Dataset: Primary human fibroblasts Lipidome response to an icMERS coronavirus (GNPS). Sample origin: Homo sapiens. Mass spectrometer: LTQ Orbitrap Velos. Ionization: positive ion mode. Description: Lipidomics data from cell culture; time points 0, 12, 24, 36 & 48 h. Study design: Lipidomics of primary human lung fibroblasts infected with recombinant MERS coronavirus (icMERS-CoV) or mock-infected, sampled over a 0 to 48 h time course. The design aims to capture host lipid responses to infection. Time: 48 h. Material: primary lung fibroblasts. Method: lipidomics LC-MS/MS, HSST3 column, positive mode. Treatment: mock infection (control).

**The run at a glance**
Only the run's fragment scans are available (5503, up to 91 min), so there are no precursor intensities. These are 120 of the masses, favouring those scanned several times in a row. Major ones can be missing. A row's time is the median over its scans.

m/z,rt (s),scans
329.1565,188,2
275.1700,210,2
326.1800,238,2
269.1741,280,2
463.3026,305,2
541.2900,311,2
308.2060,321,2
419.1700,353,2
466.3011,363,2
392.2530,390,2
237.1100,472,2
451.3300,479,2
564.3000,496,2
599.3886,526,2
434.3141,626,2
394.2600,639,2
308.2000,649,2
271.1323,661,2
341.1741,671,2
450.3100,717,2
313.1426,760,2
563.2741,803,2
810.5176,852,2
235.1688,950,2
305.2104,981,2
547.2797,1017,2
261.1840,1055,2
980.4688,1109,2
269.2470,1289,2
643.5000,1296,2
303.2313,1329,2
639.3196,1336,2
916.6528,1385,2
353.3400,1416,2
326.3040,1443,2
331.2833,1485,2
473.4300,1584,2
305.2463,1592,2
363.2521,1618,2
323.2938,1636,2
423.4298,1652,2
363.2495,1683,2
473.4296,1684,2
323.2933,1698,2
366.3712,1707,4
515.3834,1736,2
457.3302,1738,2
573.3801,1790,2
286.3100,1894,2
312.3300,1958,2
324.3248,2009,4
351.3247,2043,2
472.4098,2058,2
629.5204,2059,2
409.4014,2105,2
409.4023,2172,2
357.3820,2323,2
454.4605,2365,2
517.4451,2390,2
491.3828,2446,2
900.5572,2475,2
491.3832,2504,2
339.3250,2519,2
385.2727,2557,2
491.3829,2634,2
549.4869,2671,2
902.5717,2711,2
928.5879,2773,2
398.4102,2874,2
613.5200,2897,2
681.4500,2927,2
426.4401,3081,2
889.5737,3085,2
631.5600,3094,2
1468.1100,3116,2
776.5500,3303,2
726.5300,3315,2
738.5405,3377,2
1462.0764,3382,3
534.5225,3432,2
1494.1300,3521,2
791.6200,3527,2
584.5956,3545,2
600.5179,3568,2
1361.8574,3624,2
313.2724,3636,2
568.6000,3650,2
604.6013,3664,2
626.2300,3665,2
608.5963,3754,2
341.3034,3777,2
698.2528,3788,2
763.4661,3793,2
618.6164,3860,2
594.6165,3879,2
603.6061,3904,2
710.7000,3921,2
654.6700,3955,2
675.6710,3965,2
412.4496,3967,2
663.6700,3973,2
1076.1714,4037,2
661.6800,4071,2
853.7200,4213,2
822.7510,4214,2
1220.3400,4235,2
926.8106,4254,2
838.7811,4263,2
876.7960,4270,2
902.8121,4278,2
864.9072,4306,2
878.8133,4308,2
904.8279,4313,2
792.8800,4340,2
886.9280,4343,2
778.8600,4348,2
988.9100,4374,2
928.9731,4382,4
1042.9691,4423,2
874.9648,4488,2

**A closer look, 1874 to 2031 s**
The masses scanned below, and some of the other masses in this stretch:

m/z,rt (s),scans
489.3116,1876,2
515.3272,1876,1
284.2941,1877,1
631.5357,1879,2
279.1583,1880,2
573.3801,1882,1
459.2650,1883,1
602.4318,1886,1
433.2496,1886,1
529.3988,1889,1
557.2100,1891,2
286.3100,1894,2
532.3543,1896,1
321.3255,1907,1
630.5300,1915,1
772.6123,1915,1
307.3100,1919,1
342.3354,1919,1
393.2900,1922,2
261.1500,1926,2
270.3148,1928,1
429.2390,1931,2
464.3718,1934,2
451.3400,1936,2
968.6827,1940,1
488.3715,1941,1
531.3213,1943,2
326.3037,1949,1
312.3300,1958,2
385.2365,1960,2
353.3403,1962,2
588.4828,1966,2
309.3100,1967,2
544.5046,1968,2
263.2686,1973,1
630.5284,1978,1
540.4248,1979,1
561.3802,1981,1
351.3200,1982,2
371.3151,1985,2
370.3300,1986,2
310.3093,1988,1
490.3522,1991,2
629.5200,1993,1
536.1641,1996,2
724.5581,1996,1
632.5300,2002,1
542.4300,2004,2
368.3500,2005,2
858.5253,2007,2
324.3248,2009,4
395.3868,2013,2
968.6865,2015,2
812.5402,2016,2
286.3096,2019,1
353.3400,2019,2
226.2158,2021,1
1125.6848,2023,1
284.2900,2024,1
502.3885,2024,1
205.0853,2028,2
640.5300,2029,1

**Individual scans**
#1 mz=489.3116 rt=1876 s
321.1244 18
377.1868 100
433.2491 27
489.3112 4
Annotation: C29H46O4P+; most likely C29H45O4P as [M+H]+. No structure assigned. Confidence 0.92.
Assigned peaks: 489.3112 precursor; 433.2491 C25H38O4P+; 377.1868 C21H30O4P+; 321.1244 C17H22O4P+
Candidates for C29H45O4P [M+H]+, with the chance of each: 0.20 bis(2,4-ditert-butylphenyl) methyl phosphate, COP(=O)(Oc1ccc(C(C)(C)C)cc1C(C)(C)C)Oc1ccc(C(C)(C)C)cc1C(C)(C)C; 0.80 not listed

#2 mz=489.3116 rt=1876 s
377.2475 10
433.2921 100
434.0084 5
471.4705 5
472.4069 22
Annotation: Composition C29H46O4P+; not identified further. This scan alone may not settle the call. Much of the strong signal is not assigned to this ion.

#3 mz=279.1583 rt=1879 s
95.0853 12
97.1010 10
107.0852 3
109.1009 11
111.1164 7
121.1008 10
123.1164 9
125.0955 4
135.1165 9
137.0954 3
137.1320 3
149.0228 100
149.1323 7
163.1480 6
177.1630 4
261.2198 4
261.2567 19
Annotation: C16H23O4+; most likely C16H22O4 as [M+H]+. No structure assigned. Confidence 0.99.
Assigned peaks: 163.1480 C12H19+; 149.1323 C11H17+; 149.0228 C8H5O3+; 135.1165 C10H15+; 123.1164 C9H15+; 121.1008 C9H13+; 111.1164 C8H15+; 109.1009 C8H13+; 97.1010 C7H13+; 95.0853 C7H11+
Candidates for C16H22O4 [M+H]+, with the chance of each: 0.15 Dibutyl phthalate, CCCCOC(=O)c1ccccc1C(=O)OCCCC; 0.09 Diisobutyl phthalate, CC(C)COC(=O)c1ccccc1C(=O)OCC(C)C; 0.05 MEHP, CCCCC(CC)COC(=O)c1ccccc1C(=O)O; 0.71 not listed

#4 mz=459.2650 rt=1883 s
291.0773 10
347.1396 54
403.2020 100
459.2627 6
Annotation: Best ion formula, uncertain: C27H40O4P+. Confidence 0.54.
Assigned peaks: 459.2627 precursor; 403.2020 C23H32O4P+; 347.1396 C19H24O4P+; 291.0773 C15H16O4P+

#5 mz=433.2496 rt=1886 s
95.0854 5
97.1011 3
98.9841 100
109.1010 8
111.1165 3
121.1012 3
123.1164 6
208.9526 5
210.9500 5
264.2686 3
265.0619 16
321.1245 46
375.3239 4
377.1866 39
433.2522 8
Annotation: Neutral losses: C4H8 to 377.1866. Small ions: 123.1164 C9H15+, 109.1010 C8H13+.

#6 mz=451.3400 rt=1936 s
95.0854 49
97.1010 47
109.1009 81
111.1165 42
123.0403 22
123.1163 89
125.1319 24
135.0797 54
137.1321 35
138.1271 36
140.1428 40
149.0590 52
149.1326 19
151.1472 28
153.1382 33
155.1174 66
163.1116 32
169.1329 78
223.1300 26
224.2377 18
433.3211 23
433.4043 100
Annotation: Small ions: 163.1116 C11H15O+, 153.1382 C9H17N2+, 151.1472 C11H19+, 149.1326 C11H17+, 140.1428 C9H18N+, 138.1271 C9H16N+, 137.1321 C10H17+, 125.1319 C9H17+, 123.1163 C9H15+, 111.1165 C8H15+, 109.1009 C8H13+, 97.1010 C7H13+, 95.0854 C7H11+.

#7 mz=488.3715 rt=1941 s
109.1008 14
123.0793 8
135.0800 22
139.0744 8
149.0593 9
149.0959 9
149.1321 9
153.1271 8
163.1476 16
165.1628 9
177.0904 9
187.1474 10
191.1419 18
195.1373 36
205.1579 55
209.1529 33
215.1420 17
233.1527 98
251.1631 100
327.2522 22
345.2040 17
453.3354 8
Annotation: Composition C30H50NO4+; not identified further. Confidence 0.99.
Assigned peaks: 453.3354 C30H45O3+; 345.2040 C21H29O4+; 327.2522 C19H35O4+; 251.1631 C15H23O3+; 233.1527 C15H21O2+; 215.1420 C15H19O+; 209.1529 C13H21O2+; 205.1579 C14H21O+; 195.1373 C12H19O2+; 191.1419 C13H19O+; 187.1474 C14H19+; 177.0904 C11H13O2+; 165.1628 C12H21+; 163.1476 C12H19+; 153.1271 C10H17O+; 149.1321 C11H17+; 149.0959 C10H13O+; 149.0593 C9H9O2+; 139.0744 C8H11O2+; 135.0800 C9H11O+; 123.0793 C8H11O+; 109.1008 C8H13+

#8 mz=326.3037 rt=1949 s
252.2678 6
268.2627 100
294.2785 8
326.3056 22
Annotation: Composition C20H40NO2+; not identified further. Confidence 0.99.
Assigned peaks: 326.3056 precursor; 294.2785 C19H36NO+; 268.2627 C17H34NO+; 252.2678 C17H34N+

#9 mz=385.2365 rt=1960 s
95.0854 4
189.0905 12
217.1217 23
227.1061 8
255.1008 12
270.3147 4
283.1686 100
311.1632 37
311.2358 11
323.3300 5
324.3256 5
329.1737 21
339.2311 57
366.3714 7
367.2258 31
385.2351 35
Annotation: Composition C24H33O4+; not identified further. Confidence 1.00.
Assigned peaks: 385.2351 precursor; 367.2258 C24H31O3+; 339.2311 C23H31O2+; 329.1737 C20H25O4+; 311.2358 C22H31O+; 311.1632 C20H23O3+; 283.1686 C19H23O2+; 255.1008 C16H15O3+; 227.1061 C15H15O2+; 217.1217 C14H17O2+; 189.0905 C12H13O2+

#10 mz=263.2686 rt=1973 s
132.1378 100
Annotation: Best ion formula, uncertain: C14H35N2O2+. Confidence 0.74.
Assigned peaks: 132.1378 C7H18NO+

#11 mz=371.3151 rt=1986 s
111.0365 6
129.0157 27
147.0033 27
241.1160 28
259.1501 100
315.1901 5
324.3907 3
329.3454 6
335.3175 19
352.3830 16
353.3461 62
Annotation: Best ion formula, uncertain: C22H43O4+. This scan alone may not settle the call. Much of the strong signal is not assigned to this ion.

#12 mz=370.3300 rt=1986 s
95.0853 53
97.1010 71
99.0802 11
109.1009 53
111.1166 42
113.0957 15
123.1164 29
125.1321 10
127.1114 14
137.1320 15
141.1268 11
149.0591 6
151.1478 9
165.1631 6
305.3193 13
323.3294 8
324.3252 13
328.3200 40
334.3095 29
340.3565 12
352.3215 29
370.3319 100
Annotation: C22H44NO3+; most likely C22H43NO3 as [M+H]+. No structure assigned. Confidence 0.95.
Assigned peaks: 370.3319 precursor; 352.3215 C22H42NO2+; 334.3095 C22H40NO+; 328.3200 C20H42NO2+; 324.3252 C21H42NO+; 165.1631 C12H21+; 151.1478 C11H19+; 141.1268 C9H17O+; 137.1320 C10H17+; 127.1114 C8H15O+; 125.1321 C9H17+; 123.1164 C9H15+; 113.0957 C7H13O+; 111.1166 C8H15+; 109.1009 C8H13+; 99.0802 C6H11O+; 97.1010 C7H13+; 95.0853 C7H11+

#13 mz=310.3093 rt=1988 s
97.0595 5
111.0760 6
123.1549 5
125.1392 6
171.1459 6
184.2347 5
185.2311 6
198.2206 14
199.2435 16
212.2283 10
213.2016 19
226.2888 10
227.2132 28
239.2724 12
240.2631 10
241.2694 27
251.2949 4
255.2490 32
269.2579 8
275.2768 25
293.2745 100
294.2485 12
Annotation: Best ion formula, uncertain: C20H40NO+. Much of the strong signal is not assigned to this ion.

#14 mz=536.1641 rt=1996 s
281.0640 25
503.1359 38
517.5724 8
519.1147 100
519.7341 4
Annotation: Reads as siloxane background ion. This scan alone may not settle the call. Confidence 0.93.

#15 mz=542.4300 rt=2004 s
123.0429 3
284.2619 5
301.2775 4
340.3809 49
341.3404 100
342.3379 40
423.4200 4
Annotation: Best ion formula, uncertain: C31H58NO6+. The selected precursor is its M+2 isotope peak. Confidence 0.52.

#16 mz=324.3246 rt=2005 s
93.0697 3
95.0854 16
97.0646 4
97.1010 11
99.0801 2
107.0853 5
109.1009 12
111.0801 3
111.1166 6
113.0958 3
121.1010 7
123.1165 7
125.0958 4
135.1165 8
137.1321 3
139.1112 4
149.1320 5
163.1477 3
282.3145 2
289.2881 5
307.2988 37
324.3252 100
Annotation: Composition C21H42NO+; not identified further. Confidence 1.00.
Assigned peaks: 324.3252 precursor; 307.2988 C21H39O+; 289.2881 C21H37+; 282.3145 C19H40N+; 163.1477 C12H19+; 149.1320 C11H17+; 139.1112 C9H15O+; 137.1321 C10H17+; 135.1165 C10H15+; 125.0958 C8H13O+; 123.1165 C9H15+; 121.1010 C9H13+; 113.0958 C7H13O+; 111.1166 C8H15+; 111.0801 C7H11O+; 109.1009 C8H13+; 107.0853 C8H11+; 99.0801 C6H11O+; 97.1010 C7H13+; 97.0646 C6H9O+; 95.0854 C7H11+; 93.0697 C7H9+

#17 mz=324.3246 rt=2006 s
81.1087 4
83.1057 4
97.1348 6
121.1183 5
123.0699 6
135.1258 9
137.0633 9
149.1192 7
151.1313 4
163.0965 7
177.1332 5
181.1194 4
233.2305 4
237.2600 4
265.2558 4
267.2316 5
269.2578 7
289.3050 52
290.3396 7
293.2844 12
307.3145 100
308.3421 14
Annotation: Composition C21H42NO+; not identified further. This scan alone may not settle the call. Much of the strong signal is not assigned to this ion.

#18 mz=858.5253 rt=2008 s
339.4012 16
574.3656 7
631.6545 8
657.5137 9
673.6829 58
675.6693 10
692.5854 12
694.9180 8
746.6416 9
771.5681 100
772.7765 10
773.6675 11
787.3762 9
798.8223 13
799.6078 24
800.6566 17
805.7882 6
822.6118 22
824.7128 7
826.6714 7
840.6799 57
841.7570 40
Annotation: Best ion formula, uncertain: C46H78NNaO10P+. This scan alone may not settle the call.

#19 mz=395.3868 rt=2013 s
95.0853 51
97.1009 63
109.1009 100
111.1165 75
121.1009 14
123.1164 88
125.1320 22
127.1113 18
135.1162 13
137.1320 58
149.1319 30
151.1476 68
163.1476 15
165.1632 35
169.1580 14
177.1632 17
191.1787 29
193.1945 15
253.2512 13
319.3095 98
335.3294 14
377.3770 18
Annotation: C26H51O2+; most likely C26H50O2 as [M+H]+. No structure assigned. Confidence 0.80.
Assigned peaks: 377.3770 C26H49O+; 335.3294 C23H43O+; 253.2512 C17H33O+; 193.1945 C14H25+; 191.1787 C14H23+; 177.1632 C13H21+; 169.1580 C11H21O+; 165.1632 C12H21+; 163.1476 C12H19+; 151.1476 C11H19+; 149.1319 C11H17+; 137.1320 C10H17+; 135.1162 C10H15+; 127.1113 C8H15O+; 125.1320 C9H17+; 123.1164 C9H15+; 121.1009 C9H13+; 111.1165 C8H15+; 109.1009 C8H13+; 97.1009 C7H13+; 95.0853 C7H11+

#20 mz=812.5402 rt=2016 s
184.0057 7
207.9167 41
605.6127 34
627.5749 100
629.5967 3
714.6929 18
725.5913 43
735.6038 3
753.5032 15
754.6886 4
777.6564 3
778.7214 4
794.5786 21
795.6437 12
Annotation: Best ion formula, uncertain: C44H79NO10P+.

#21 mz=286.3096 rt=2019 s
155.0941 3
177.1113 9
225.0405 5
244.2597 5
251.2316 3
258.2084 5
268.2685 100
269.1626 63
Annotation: Best ion formula, uncertain: C18H40NO+. This scan alone may not settle the call. Much of the strong signal is not assigned to this ion.

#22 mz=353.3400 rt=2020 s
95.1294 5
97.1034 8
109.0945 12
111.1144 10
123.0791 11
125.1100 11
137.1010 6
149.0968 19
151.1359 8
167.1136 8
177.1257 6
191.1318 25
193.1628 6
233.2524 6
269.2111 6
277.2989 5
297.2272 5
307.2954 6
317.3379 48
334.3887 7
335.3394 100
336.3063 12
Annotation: Composition C23H45O2+; not identified further. This scan alone may not settle the call. Much of the strong signal is not assigned to this ion.

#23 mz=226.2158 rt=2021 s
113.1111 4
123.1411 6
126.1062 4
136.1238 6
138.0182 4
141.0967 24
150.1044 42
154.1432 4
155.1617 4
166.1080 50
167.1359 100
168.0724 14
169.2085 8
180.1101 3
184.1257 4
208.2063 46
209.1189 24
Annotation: Best ion formula, uncertain: C14H28NO+. Much of the strong signal is not assigned to this ion.

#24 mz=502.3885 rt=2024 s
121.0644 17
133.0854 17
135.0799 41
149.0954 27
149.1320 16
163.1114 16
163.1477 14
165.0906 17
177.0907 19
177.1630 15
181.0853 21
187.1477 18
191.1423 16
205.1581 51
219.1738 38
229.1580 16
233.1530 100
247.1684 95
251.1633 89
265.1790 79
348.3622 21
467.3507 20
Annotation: Neutral losses: H2O + NH3 to 467.3507. Candidate ion formulas, none certain: C31H52NO4+ 0.70; C28H56NO4S+ 0.16. Under C31H52NO4+: assigned ions: 467.3507 C31H47O3+, 348.3622 C24H46N+, 265.1790 C16H25O3+, 251.1633 C15H23O3+, 247.1684 C16H23O2+, 233.1530 C15H21O2+, 229.1580 C16H21O+, 219.1738 C15H23O+, 205.1581 C14H21O+, 191.1423 C13H19O+, 187.1477 C14H19+, 181.0853 C10H13O3+, 177.1630 C13H21+, 177.0907 C11H13O2+, 165.0906 C10H13O2+, 163.1477 C12H19+, 163.1114 C11H15O+, 149.1320 C11H17+, 149.0954 C10H13O+, 135.0799 C9H11O+, 121.0644 C8H9O+.

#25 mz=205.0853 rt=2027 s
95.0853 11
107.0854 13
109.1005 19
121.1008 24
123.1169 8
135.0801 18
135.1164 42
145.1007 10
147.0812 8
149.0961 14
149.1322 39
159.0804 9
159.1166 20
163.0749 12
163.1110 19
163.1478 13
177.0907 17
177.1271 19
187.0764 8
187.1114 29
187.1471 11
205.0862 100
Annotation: Composition C12H13O3+; not identified further.

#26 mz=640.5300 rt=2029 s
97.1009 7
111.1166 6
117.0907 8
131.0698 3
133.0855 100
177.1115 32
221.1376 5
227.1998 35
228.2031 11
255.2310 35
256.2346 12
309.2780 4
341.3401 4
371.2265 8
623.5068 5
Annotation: [M+NH4]+ of C34H70O9; a weak lead is CCCCCCCCCCCCCCCCCCOCCOCCOCCOCCOCCOCCOCCOCCO or something close to it. This scan alone may not settle the call. Confidence 0.54.
Assigned peaks: 623.5068 C34H71O9+; 371.2265 C16H35O9+; 341.3401 C22H45O2+; 255.2310 C16H31O2+; 227.1998 C14H27O2+; 117.0907 C6H13O2+; 111.1166 C8H15+; 97.1009 C7H13+

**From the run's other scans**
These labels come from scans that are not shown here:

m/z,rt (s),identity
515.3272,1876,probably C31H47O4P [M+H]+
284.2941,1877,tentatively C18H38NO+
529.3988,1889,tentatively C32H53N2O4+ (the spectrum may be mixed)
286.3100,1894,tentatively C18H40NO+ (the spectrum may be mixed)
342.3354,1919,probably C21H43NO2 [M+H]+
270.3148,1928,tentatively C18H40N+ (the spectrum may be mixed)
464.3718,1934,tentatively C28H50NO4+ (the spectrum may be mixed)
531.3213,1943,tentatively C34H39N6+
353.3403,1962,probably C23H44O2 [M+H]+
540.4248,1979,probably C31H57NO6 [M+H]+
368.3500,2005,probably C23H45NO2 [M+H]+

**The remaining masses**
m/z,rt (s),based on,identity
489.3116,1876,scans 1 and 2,probably C29H45O4P [M+H]+
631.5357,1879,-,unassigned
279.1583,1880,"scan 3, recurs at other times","probably C16H22O4 [M+H]+ (perhaps background, or a peak's tail)"
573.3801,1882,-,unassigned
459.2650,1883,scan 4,tentatively C27H40O4P+
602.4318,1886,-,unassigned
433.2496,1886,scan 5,unassigned
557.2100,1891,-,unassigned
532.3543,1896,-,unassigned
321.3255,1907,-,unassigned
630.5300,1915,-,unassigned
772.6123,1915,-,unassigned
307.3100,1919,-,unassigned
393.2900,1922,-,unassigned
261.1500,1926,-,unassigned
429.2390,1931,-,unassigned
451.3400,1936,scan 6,unassigned
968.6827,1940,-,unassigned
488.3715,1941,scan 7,C30H50NO4+
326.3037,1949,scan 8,C20H40NO2+
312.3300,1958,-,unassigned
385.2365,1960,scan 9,C24H33O4+
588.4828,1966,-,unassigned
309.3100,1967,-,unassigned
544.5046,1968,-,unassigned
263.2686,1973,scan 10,tentatively C14H35N2O2+
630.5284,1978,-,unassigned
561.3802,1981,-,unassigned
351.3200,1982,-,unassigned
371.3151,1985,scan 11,tentatively C22H43O4+ (the spectrum may be mixed)
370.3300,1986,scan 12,probably C22H43NO3 [M+H]+
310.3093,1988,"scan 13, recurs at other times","tentatively C20H40NO+ (the spectrum may be mixed) (perhaps background, or a peak's tail)"
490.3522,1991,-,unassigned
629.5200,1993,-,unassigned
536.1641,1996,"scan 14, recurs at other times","probably a siloxane background ion (perhaps background, or a peak's tail)"
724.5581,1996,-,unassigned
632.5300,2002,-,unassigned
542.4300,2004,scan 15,perhaps an isotope peak of C31H58NO6+
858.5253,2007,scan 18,tentatively C46H78NNaO10P+
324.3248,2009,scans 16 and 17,C21H42NO+
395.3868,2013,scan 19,probably C26H50O2 [M+H]+
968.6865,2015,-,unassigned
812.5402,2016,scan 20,tentatively C44H79NO10P+
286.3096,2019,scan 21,tentatively C18H40NO+ (the spectrum may be mixed)
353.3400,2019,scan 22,probably C23H45O2+ (the spectrum may be mixed)
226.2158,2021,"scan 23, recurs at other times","tentatively C14H28NO+ (the spectrum may be mixed) (perhaps background, or a peak's tail)"
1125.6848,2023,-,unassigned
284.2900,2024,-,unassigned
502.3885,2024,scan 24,unassigned
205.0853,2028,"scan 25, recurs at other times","probably C12H13O3+ (perhaps background, or a peak's tail)"
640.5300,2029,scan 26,"tentatively CCCCCCCCCCCCCCCCCCOCCOCCOCCOCCOCCOCCOCCOCCO or an isomer, C34H70O9 [M+NH4]+, usually a lab contaminant"